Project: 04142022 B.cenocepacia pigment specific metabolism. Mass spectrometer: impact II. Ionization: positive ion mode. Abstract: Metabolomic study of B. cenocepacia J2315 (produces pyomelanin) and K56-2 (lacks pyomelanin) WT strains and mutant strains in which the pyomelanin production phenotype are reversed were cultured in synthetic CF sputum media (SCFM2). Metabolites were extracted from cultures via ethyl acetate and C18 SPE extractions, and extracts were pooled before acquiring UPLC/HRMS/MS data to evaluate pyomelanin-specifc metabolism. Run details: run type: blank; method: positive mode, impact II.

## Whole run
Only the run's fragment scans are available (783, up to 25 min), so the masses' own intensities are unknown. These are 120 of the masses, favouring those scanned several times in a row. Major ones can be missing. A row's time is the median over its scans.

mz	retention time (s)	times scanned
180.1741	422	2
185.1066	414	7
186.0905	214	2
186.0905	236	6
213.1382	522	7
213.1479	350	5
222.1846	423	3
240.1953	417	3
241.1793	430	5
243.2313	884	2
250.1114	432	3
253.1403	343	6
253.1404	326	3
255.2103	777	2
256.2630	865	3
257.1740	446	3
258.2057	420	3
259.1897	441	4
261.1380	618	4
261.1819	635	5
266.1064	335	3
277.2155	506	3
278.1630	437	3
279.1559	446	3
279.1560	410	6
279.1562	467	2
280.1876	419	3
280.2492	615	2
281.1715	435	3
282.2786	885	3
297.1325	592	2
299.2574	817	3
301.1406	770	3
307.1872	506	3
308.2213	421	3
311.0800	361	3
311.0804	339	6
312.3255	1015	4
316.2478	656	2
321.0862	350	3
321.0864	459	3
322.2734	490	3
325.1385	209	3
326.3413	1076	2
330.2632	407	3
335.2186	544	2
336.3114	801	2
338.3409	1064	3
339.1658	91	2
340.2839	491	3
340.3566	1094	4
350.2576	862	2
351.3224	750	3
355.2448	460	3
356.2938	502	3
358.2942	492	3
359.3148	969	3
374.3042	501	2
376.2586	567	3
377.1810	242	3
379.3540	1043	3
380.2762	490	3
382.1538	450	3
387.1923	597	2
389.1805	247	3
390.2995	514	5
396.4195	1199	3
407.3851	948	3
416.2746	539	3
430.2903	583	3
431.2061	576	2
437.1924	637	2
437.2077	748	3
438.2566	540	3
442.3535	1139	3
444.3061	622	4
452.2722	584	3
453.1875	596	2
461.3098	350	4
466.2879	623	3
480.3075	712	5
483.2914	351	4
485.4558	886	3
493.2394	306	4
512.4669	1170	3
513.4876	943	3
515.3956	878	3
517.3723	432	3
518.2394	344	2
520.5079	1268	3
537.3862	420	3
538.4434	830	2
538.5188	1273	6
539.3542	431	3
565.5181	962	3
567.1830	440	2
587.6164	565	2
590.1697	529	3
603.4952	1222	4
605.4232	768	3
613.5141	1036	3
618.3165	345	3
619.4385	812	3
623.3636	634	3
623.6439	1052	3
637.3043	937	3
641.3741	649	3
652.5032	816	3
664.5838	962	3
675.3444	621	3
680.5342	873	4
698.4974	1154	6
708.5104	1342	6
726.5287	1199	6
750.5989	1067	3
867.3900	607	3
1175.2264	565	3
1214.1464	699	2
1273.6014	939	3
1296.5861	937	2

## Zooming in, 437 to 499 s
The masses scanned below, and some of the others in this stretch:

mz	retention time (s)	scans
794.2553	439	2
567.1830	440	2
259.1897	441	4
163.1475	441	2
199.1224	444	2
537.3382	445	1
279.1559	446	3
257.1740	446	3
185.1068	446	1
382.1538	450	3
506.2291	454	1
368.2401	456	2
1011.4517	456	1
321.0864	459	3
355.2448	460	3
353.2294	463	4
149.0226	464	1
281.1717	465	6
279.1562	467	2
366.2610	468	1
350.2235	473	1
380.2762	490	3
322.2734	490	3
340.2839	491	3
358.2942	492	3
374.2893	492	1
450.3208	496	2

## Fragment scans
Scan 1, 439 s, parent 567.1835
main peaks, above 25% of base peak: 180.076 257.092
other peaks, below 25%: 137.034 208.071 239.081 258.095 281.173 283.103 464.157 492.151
Best ion formula, uncertain: C26H27N6O9+.
Assigned peaks: 283.103 = C11H15N4O5+; 257.092 = C14H13N2O3+; 239.081 = C14H11N2O2+; 208.071 = C9H10N3O3+; 180.076 = C8H10N3O2+; 137.034 = C6H5N2O2+

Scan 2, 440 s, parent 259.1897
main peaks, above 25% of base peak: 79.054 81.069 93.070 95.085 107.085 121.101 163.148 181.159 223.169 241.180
Ion C14H27O4+, likely [M+H]+ of C14H26O4; structure open.
Assigned peaks: 223.169 = C14H23O2+ (2 H2O lost); 181.159 = C12H21O+ (C2H6O3 lost); 163.148 = C12H19+; 121.101 = C9H13+; 107.085 = C8H11+; 95.085 = C7H11+; 93.070 = C7H9+; 81.069 = C6H9+; 79.054 = C6H7+

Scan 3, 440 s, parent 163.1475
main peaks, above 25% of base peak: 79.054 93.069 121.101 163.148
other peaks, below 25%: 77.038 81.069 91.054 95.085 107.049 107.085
Composition C12H19+; not identified further.
Assigned peaks: 163.148 = precursor; 121.101 = C9H13+ (C3H6 lost); 107.085 = C8H11+ (C4H8 lost); 95.085 = C7H11+ (C5H8 lost); 93.069 = C7H9+ (C5H10 lost); 91.054 = C7H7+ (C5H12 lost); 81.069 = C6H9+ (C6H10 lost); 79.054 = C6H7+ (C6H12 lost); 77.038 = C6H5+ (C6H14 lost)

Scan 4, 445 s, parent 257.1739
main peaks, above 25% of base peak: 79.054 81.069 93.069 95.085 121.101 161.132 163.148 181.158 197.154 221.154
Ion C14H25O4+, likely [M+H]+ of C14H24O4; structure open.
Assigned peaks: 221.154 = C14H21O2+ (2 H2O lost); 197.154 = C12H21O2+ (C2H4O2 lost); 181.158 = C12H21O+ (C2H4O3 lost); 163.148 = C12H19+ (C2H6O4 lost); 161.132 = C12H17+; 121.101 = C9H13+; 95.085 = C7H11+; 93.069 = C7H9+; 81.069 = C6H9+; 79.054 = C6H7+

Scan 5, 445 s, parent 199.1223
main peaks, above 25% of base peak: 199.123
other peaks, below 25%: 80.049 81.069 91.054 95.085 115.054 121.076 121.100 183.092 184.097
Ion C13H15N2+, likely [M+H]+ of C13H14N2; structure open.
Assigned peaks: 199.123 = precursor; 121.100 = C9H13+ (C4H2N2 lost); 121.076 = C7H9N2+ (C6H6 lost); 115.054 = C9H7+ (C4H8N2 lost); 95.085 = C7H11+; 91.054 = C7H7+; 81.069 = C6H9+; 80.049 = C5H6N+

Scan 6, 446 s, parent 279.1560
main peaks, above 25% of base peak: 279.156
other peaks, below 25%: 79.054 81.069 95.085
Comes out with scan 4, and the two masses fit one molecule, C14H24O4, as [M+H]+ there and [M+Na]+ here. That would make the ion C14H24NaO4+.
Assigned peaks: 279.156 = precursor; 95.085 = C7H11+; 81.069 = C6H9+; 79.054 = C6H7+

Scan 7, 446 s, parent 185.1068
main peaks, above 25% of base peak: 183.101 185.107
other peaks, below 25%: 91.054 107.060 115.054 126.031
Ion C12H13N2+, likely [M+H]+ of C12H12N2; structure open.

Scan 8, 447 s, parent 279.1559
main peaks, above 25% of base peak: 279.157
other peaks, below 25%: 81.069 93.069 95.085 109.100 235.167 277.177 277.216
Appears at about the same time as scan 4, and together they fit one molecule, C14H24O4, as [M+H]+ there and [M+Na]+ here. The ion is then C14H24NaO4+.
Assigned peaks: 279.157 = precursor; 109.100 = C8H13+; 95.085 = C7H11+; 93.069 = C7H9+; 81.069 = C6H9+

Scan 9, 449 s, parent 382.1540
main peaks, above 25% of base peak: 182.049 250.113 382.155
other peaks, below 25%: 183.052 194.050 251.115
Ion C16H24N5O4S+, likely [M+H]+ of C16H23N5O4S; structure open. Likely class: Purine nucleosides.
Assigned peaks: 382.155 = precursor; 250.113 = C13H18N2OS+•; 194.050 = C9H10N2OS+•; 182.049 = C6H8N5S+
Chance of each structure for C16H23N5O4S [M+H]+: CSc1nc(NCC=C(C)C)c2ncn(C3OC(CO)C(O)C3O)c2n1 0.47; C=C(C)CCNc1nc(SC)nc2c1ncn2C1OC(CO)C(O)C1O 0.10; CSc1nc(NC=CC(C)C)c2ncn(C3OC(CO)C(O)C3O)c2n1 0.06; CSc1nc2c(NCC=C(C)C)ncnc2n1C1OC(CO)C(O)C1O 0.03; not listed 0.34

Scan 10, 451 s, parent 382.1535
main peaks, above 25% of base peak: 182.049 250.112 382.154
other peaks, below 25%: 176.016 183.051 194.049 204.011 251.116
[M+H]+ of C16H23N5O4S, probably CSc1nc(NCC=C(C)C)c2ncn(C3OC(CO)C(O)C3O)c2n1. Likely class: Purine nucleosides.
Assigned peaks: 382.154 = precursor; 250.112 = C11H16N5S+ (*n1cnc2c(NCC=C(C)C)nc(SC)nc21); 194.049 = C7H8N5S+; 182.049 = C6H8N5S+
Chance of each structure for C16H23N5O4S [M+H]+: CSc1nc(NCC=C(C)C)c2ncn(C3OC(CO)C(O)C3O)c2n1 0.76; not listed 0.24

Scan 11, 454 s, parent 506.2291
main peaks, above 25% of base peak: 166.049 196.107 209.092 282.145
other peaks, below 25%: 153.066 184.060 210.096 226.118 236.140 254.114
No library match. No formula scored well. Fragments with one fitting formula: 153.066 C7H9N2O2+.

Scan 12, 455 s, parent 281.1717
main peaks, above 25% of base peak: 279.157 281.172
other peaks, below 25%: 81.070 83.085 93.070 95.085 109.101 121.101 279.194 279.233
Ion C14H26NaO4+, likely [M+Na]+ of C14H26O4; structure open.

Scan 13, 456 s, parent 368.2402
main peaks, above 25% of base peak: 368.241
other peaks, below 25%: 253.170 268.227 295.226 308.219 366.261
Composition C18H35NNaO5+; not identified further. Another ion of the same compound would help confirm this.

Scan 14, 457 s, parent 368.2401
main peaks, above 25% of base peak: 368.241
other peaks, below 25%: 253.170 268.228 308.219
Composition C18H35NNaO5+; not identified further. Another ion of the same compound would help confirm this.

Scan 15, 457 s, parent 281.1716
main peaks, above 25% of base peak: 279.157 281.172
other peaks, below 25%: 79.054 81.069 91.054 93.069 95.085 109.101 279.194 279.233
Ion C14H26NaO4+, likely [M+Na]+ of C14H26O4; structure open.

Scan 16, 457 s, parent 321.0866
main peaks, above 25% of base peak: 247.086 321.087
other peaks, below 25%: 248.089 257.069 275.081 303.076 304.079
Ion C18H13N2O4+, likely [M+H]+ of C18H12N2O4; structure open.
Assigned peaks: 321.087 = precursor; 303.076 = C18H11N2O3+ (H2O lost); 275.081 = C17H11N2O2+ (CH2O2 lost); 247.086 = C16H11N2O+ (C2H2O3 lost)

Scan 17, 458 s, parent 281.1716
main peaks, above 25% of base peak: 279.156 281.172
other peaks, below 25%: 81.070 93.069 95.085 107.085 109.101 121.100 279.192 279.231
Composition C14H26NaO4+; not identified further. This scan alone may not settle the call.

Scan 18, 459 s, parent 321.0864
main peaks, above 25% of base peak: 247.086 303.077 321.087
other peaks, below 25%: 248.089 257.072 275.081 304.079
Ion C18H13N2O4+, likely [M+H]+ of C18H12N2O4; structure open.
Assigned peaks: 321.087 = precursor; 303.077 = C18H11N2O3+ (H2O lost); 275.081 = C17H11N2O2+ (CH2O2 lost); 247.086 = C16H11N2O+ (C2H2O3 lost)

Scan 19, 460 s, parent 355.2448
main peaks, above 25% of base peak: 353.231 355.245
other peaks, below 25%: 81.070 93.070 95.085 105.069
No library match. No formula scored well. Fragments with one fitting formula: 105.069 C8H9+, 95.085 C7H11+, 93.070 C7H9+, 81.070 C6H9+.

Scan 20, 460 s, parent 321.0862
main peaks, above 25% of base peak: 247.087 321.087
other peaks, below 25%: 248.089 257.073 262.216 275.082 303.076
Ion C18H13N2O4+, likely [M+H]+ of C18H12N2O4; structure open.
Assigned peaks: 321.087 = precursor; 303.076 = C18H11N2O3+ (H2O lost); 275.082 = C17H11N2O2+ (CH2O2 lost); 247.087 = C16H11N2O+ (C2H2O3 lost)

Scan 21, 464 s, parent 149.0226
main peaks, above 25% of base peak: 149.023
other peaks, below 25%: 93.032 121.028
Best ion formula, uncertain: C8H5O3+.
Assigned peaks: 149.023 = precursor; 121.028 = C7H5O2+ (CO lost); 93.032 = C6H5O+ (C2O2 lost)

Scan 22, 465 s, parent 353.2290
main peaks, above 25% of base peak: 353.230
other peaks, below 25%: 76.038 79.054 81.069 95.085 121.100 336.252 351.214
Best ion formula, uncertain: C18H34NaO5+.

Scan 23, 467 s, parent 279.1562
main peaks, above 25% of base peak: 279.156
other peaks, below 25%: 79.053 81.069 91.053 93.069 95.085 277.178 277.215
Best ion formula, uncertain: C14H24NaO4+.
Assigned peaks: 279.156 = precursor; 95.085 = C7H11+; 93.069 = C7H9+; 91.053 = C7H7+; 81.069 = C6H9+; 79.053 = C6H7+

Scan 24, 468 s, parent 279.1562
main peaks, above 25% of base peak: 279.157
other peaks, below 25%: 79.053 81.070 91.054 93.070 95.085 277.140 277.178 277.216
Best ion formula, uncertain: C14H24NaO4+.

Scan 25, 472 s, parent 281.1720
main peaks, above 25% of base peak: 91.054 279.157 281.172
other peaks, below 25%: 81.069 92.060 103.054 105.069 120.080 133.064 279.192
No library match. No formula scored well.

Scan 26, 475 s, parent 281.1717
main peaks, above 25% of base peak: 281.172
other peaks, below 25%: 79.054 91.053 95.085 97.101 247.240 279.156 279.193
Ion C14H26NaO4+, likely [M+Na]+ of C14H26O4; structure open.

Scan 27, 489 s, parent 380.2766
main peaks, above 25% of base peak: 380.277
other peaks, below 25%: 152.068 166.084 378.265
Best ion formula, uncertain: C20H39NNaO4+.
Assigned peaks: 380.277 = precursor; 166.084 = C7H13NNaO2+; 152.068 = C6H11NNaO2+

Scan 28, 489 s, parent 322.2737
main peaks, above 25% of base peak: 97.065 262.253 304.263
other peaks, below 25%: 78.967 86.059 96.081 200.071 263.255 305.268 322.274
Composition C20H36NO2+; not identified further. Another ion of the same compound would help confirm this.

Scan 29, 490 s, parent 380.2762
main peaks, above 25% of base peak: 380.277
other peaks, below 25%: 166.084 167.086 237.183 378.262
Best ion formula, uncertain: C20H39NNaO4+.
Assigned peaks: 380.277 = precursor; 237.183 = C15H25O2+; 166.084 = C7H13NNaO2+

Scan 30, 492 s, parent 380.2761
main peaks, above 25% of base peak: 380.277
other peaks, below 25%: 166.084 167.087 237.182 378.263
Best ion formula, uncertain: C20H39NNaO4+.
Assigned peaks: 380.277 = precursor; 237.182 = C13H26NaO2+; 166.084 = C7H13NNaO2+

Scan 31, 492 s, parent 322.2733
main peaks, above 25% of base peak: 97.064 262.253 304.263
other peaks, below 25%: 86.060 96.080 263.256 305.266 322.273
Composition C20H36NO2+; not identified further.
Assigned peaks: 322.273 = precursor; 304.263 = C20H34NO+ (H2O lost); 262.253 = C18H32N+ (C2H4O2 lost); 97.064 = C6H9O+; 96.080 = C6H10N+; 86.060 = C4H8NO+

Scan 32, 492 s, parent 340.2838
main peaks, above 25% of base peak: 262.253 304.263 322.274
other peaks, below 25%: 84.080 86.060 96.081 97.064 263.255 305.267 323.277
Ion C20H38NO3+, likely [M+H]+ of C20H37NO3; structure open.
Assigned peaks: 322.274 = C20H36NO2+ (H2O lost); 304.263 = C20H34NO+ (2 H2O lost); 262.253 = C18H32N+ (C2H6O3 lost); 97.064 = C6H9O+; 96.081 = C6H10N+; 86.060 = C4H8NO+; 84.080 = C5H10N+

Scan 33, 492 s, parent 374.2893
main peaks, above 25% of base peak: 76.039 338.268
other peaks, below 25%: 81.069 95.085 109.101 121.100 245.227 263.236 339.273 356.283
Ion C20H40NO5+, likely [M+H]+ of C20H39NO5; structure open.
Assigned peaks: 338.268 = C20H36NO3+ (2 H2O lost); 263.236 = C18H31O+; 121.100 = C9H13+; 109.101 = C8H13+; 95.085 = C7H11+; 81.069 = C6H9+; 76.039 = C2H6NO2+

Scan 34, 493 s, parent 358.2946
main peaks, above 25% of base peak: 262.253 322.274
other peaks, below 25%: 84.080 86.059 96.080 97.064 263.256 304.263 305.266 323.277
Composition C20H40NO4+; not identified further.
Assigned peaks: 322.274 = C20H36NO2+ (2 H2O lost); 304.263 = C20H34NO+ (3 H2O lost); 262.253 = C18H32N+; 97.064 = C6H9O+; 96.080 = C6H10N+; 86.059 = C4H8NO+; 84.080 = C5H10N+

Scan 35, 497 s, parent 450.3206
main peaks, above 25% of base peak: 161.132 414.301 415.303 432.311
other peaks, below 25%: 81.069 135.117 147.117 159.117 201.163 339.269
Level 3: C26H43NO5 | [M+H]+ | Glycoursodeoxycholic acid or isomer | CC(CCC(=O)NCC(=O)O)C1CCC2C3C(O)CC4CC(O)CCC4(C)C3CCC12C The spectrum does not separate it from glycodeoxycholic acid (CC(CCC(=O)NCC(=O)O)C1CCC2C3CCC4CC(O)CCC4(C)C3CC(O)C12C).
Assigned peaks: 432.311 = C26H42NO4+ (H2O lost); 414.301 = C26H40NO3+ (2 H2O lost); 201.163 = C15H21+; 161.132 = C12H17+; 159.117 = C12H15+; 147.117 = C11H15+; 135.117 = C10H15+; 81.069 = C6H9+

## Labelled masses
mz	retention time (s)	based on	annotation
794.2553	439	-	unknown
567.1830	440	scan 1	tentatively C26H27N6O9+
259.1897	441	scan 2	probably C14H26O4 [M+H]+
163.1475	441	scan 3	C12H19+
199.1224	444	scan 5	probably C13H14N2 [M+H]+
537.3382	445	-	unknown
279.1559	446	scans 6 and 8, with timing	probably [M+Na]+ of the molecule that gives 257.1740 (C14H24O4)
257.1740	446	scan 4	probably C14H24O4 [M+H]+
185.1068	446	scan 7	probably C12H12N2 [M+H]+
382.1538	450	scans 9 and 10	likely CSc1nc(NCC=C(C)C)c2ncn(C3OC(CO)C(O)C3O)c2n1, C16H23N5O4S [M+H]+
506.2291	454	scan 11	unknown
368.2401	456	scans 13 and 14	probably C18H35NNaO5+
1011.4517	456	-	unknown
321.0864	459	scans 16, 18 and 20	probably C18H12N2O4 [M+H]+
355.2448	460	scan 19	unknown
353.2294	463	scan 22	tentatively C18H34NaO5+
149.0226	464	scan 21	tentatively C8H5O3+
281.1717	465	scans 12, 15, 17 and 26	probably C14H26O4 [M+Na]+
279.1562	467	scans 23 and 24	tentatively C14H24NaO4+
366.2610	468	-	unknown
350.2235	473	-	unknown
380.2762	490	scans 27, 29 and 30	tentatively C20H39NNaO4+
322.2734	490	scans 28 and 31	probably C20H36NO2+
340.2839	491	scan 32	probably C20H37NO3 [M+H]+
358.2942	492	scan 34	C20H40NO4+
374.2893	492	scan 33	probably C20H39NO5 [M+H]+
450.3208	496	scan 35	tentatively Glycoursodeoxycholic acid or an isomer, C26H43NO5 [M+H]+

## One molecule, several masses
- At 446 s, 2 masses probably come from one molecule, C14H24O4: 257.1740 [M+H]+ and 279.1559 [M+Na]+.